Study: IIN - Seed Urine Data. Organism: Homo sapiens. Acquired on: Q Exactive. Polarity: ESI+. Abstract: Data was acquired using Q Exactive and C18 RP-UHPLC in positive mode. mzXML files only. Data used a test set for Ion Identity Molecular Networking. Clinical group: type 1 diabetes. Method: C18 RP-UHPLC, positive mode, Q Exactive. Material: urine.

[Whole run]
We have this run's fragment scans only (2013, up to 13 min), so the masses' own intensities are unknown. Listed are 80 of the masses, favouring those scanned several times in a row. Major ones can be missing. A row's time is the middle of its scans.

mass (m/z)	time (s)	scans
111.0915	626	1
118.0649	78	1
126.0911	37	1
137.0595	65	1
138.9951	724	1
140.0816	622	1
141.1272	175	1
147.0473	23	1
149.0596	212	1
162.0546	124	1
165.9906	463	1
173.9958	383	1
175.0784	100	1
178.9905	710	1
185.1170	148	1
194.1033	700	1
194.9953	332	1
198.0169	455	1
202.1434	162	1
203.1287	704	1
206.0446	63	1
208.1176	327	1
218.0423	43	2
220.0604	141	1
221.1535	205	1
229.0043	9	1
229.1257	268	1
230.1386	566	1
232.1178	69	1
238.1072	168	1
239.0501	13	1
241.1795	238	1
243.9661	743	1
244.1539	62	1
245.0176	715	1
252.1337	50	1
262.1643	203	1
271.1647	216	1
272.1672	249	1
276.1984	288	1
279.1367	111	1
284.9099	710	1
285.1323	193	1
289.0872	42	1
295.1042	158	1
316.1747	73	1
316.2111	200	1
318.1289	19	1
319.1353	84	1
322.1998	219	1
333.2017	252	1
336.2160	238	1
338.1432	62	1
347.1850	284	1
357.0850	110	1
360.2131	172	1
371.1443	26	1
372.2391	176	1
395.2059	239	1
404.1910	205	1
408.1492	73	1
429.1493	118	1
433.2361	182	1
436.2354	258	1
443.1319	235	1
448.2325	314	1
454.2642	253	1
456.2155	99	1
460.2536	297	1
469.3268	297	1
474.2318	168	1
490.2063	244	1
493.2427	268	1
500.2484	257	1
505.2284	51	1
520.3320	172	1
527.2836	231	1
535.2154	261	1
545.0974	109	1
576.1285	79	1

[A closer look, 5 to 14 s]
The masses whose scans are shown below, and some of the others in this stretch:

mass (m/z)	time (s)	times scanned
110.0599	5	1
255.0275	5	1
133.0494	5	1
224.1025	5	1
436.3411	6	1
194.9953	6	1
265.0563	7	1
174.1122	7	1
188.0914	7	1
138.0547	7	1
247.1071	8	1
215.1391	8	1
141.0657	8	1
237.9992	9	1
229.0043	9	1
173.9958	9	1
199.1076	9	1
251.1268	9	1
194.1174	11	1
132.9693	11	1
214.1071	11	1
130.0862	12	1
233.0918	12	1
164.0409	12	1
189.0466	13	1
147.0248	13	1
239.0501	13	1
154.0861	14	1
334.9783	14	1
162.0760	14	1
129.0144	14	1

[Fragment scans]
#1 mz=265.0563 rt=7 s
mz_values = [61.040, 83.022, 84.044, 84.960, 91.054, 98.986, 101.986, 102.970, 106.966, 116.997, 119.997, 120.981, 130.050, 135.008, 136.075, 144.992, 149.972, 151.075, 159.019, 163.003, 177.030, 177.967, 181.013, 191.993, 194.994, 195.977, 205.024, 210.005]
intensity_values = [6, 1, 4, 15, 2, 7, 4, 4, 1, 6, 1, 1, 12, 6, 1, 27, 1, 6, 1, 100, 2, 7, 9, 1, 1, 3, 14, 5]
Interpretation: Small ions: 130.050 C5H8NO3+. Ranked ion formulas (unconfirmed): C10H9N4O5+ 0.14.

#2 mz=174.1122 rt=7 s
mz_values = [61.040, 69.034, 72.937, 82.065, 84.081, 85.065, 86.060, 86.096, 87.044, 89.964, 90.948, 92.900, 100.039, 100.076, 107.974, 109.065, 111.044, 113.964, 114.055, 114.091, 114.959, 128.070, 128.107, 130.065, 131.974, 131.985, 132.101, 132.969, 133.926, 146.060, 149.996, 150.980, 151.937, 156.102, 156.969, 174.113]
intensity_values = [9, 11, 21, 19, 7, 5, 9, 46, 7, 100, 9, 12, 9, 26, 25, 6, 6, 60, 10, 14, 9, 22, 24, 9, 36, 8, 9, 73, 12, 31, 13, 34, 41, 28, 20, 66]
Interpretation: Likely formula C8H15NO3 ([M+H]+, ion C8H16NO3+). Much of the strong signal is not assigned to this ion.

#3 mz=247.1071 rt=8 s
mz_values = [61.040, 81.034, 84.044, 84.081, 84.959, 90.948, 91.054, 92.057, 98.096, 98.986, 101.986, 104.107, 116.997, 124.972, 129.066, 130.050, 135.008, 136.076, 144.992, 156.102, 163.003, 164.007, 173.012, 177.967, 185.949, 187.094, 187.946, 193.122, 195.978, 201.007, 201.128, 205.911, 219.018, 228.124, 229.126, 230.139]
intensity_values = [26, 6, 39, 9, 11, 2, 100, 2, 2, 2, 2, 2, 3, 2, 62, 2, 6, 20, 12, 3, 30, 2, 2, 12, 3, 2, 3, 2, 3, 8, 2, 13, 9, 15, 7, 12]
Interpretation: [M+H]+ of C13H14N2O3; probably Antineoplaston A10, O=C1CCC(NC(=O)Cc2ccccc2)C(=O)N1 or a near isomer. (p = 0.78).
Annotated peaks: 81.034 C5H5O+; 84.044 C4H6NO+; 84.081 C5H10N+; 91.054 C7H7+; 129.066 C5H9N2O2+; 136.076 C8H10NO+
Ranked candidates for C13H14N2O3 [M+H]+: 0.41 Antineoplaston A10, O=C1CCC(NC(=O)Cc2ccccc2)C(=O)N1; 0.04 O=C1CCC(NC(=O)C2=CC=CCC=C2)C(=O)N1; 0.55 not listed

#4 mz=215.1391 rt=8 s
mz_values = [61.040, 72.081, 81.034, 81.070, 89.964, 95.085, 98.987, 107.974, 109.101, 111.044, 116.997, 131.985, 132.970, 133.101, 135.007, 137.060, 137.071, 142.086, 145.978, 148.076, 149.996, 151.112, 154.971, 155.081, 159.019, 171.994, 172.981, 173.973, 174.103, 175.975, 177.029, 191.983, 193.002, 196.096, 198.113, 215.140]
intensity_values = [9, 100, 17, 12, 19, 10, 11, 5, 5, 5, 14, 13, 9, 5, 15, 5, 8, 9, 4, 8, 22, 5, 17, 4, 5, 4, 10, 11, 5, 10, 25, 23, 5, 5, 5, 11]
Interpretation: Composition C10H19N2O3+; not identified further. This scan alone may not settle the call. Much of the strong signal is not assigned to this ion.

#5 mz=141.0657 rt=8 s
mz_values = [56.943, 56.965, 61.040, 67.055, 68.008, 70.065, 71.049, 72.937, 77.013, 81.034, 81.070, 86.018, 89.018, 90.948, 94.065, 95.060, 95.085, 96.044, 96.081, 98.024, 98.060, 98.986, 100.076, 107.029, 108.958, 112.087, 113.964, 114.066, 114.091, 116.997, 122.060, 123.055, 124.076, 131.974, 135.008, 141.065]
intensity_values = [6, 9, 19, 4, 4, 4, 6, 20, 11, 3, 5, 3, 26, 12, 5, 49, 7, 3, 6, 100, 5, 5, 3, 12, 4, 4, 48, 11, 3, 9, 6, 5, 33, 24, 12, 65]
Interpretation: Likely formula C6H8N2O2 ([M+H]+, ion C6H9N2O2+).

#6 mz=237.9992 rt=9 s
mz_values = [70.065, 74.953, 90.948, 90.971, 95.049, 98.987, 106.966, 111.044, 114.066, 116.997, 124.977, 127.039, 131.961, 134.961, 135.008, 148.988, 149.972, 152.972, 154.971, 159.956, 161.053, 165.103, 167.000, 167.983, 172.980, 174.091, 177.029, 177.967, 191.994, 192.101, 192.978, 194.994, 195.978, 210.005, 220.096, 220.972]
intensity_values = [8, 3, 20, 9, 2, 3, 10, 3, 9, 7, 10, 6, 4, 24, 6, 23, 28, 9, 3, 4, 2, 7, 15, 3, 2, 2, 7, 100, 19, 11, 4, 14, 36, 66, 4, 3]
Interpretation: Likely inorganic or metal-containing ion. (p = 0.80)

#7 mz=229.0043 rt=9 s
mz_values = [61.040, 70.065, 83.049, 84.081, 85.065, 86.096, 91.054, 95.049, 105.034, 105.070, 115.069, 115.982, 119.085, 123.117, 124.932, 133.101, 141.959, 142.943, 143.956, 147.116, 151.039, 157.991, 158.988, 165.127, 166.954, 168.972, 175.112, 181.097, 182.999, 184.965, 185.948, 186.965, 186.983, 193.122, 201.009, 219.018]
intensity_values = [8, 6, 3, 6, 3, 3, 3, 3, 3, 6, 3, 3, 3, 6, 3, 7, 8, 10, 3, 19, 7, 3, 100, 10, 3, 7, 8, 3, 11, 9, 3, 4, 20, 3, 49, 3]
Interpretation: Precursor loses CO to 201.009, CH2O2 to 182.999.

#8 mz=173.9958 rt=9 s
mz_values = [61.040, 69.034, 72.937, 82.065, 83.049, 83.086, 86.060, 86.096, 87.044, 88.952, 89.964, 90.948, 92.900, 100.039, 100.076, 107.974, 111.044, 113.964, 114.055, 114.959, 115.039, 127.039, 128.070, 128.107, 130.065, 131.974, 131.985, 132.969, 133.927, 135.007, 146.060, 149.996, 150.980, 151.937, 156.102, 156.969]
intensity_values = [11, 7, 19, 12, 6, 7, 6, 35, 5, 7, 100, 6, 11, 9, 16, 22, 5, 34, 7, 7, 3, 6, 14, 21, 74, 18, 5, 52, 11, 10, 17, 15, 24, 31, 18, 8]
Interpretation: Reads as iron adduct ion (FeC3H8N3O2+). This scan alone may not settle the call. (p = 0.95)

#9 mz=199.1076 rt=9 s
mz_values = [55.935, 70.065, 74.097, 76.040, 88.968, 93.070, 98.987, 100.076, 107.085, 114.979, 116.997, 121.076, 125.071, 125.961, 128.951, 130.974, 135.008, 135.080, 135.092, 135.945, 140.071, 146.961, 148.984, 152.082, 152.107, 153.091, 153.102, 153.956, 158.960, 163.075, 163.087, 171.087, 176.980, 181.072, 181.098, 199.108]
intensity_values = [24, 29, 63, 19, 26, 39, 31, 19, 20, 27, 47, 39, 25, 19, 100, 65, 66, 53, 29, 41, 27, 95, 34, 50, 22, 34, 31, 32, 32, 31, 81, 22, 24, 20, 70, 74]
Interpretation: Composition C9H15N2O3+; not identified further. This scan alone may not settle the call.

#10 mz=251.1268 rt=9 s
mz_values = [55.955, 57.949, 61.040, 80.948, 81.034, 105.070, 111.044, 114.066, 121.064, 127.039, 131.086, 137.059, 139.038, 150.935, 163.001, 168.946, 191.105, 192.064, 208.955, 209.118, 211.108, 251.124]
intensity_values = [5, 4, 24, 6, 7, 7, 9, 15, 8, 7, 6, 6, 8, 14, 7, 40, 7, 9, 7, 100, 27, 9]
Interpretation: Best ion formula, uncertain: C14H19O4+.

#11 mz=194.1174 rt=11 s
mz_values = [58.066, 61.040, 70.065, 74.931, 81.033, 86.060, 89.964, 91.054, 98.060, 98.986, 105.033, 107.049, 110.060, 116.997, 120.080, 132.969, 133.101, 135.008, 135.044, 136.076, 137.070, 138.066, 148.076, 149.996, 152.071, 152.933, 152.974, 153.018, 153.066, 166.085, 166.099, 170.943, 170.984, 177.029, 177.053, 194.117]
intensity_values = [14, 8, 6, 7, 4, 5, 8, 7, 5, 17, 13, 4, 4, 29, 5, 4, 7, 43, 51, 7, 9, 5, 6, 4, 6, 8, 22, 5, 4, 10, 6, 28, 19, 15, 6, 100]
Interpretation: Composition C11H16NO2+; not identified further.

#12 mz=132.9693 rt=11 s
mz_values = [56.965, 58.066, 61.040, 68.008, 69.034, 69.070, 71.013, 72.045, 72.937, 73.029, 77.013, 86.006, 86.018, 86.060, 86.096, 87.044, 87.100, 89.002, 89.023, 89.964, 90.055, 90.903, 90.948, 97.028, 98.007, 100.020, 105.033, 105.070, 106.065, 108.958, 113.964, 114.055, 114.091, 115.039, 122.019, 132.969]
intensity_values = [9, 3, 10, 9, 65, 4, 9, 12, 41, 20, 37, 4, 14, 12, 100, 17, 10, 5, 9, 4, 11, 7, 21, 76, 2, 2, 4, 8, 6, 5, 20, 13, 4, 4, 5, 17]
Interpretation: Unassigned.

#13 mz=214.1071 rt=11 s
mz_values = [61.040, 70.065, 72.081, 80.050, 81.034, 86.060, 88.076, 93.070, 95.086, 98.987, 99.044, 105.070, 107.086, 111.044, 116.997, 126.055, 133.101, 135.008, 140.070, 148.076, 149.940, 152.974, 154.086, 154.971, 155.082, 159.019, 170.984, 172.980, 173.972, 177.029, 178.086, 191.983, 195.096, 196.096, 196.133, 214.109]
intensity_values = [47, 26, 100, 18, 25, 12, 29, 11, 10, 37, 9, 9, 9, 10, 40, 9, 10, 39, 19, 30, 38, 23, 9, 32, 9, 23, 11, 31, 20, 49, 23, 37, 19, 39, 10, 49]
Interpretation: Best ion formula, uncertain: C10H16NO4+.

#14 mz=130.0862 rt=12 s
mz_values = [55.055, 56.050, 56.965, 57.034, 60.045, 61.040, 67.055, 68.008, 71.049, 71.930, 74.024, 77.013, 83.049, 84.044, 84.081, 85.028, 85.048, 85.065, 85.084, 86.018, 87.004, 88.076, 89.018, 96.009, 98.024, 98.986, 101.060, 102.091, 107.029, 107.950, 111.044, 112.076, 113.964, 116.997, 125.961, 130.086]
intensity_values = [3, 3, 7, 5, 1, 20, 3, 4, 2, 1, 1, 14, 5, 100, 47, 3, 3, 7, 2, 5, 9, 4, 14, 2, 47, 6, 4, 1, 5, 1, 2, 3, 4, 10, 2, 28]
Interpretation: Likely formula C6H11NO2 ([M+H]+, ion C6H12NO2+). (p = 0.80).
Annotated peaks: 57.034 C3H5O+ loss of C3H7NO; 83.049 C5H7O+ loss of CH5NO; 84.044 C4H6NO+ loss of C2H6O; 84.081 C5H10N+ loss of CH2O2; 85.065 C5H9O+ loss of CH3NO; 88.076 C4H10NO+ loss of C2H2O; 130.086 C6H12NO2+ precursor

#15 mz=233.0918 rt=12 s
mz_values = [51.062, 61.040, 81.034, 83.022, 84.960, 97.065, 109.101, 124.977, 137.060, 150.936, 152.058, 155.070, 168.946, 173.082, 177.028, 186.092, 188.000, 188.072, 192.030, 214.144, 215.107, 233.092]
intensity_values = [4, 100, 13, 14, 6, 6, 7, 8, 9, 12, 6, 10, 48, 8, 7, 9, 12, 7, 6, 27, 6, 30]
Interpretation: Small ions: 155.070 C8H11O3+, 109.101 C8H13+, 97.065 C6H9O+, 81.034 C5H5O+.

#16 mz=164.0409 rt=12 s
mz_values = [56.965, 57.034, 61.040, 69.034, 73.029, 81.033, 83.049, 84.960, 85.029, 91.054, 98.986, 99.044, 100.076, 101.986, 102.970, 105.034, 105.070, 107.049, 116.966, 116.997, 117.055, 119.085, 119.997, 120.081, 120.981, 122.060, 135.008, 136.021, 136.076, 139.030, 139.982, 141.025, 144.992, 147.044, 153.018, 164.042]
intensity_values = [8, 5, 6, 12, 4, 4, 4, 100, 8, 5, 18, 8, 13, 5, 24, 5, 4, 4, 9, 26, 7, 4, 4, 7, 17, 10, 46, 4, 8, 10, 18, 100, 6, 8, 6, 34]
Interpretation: No annotation.

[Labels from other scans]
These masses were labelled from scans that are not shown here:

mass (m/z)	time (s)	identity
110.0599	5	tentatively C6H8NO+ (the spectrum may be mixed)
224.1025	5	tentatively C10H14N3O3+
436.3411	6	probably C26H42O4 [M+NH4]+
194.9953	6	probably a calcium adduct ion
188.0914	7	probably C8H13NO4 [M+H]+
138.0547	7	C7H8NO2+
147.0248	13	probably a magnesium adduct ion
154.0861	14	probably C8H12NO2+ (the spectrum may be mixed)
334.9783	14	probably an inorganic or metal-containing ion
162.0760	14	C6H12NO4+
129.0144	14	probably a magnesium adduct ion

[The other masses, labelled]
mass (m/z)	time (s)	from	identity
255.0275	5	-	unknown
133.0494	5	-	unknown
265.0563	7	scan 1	unknown
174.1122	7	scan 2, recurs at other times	probably C8H15NO3 [M+H]+ (the spectrum may be mixed) (perhaps background, or a peak's tail)
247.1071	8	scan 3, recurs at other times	likely Antineoplaston A10 or an isomer, C13H14N2O3 [M+H]+ (perhaps background, or a peak's tail)
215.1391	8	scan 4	probably C10H19N2O3+ (the spectrum may be mixed)
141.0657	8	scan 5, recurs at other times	probably C6H8N2O2 [M+H]+ (perhaps background, or a peak's tail)
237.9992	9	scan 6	probably an inorganic or metal-containing ion
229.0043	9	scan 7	unknown
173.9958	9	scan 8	probably an iron adduct ion
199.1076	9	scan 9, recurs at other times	probably C9H15N2O3+ (perhaps background, or a peak's tail)
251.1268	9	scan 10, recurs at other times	tentatively C14H19O4+ (perhaps background, or a peak's tail)
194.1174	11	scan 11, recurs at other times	probably C11H16NO2+ (perhaps background, or a peak's tail)
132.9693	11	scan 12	unknown
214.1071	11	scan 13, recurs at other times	tentatively C10H16NO4+ (perhaps background, or a peak's tail)
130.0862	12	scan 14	probably C6H11NO2 [M+H]+
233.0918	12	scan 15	unknown
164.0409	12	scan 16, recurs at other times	unknown (perhaps background, or a peak's tail)
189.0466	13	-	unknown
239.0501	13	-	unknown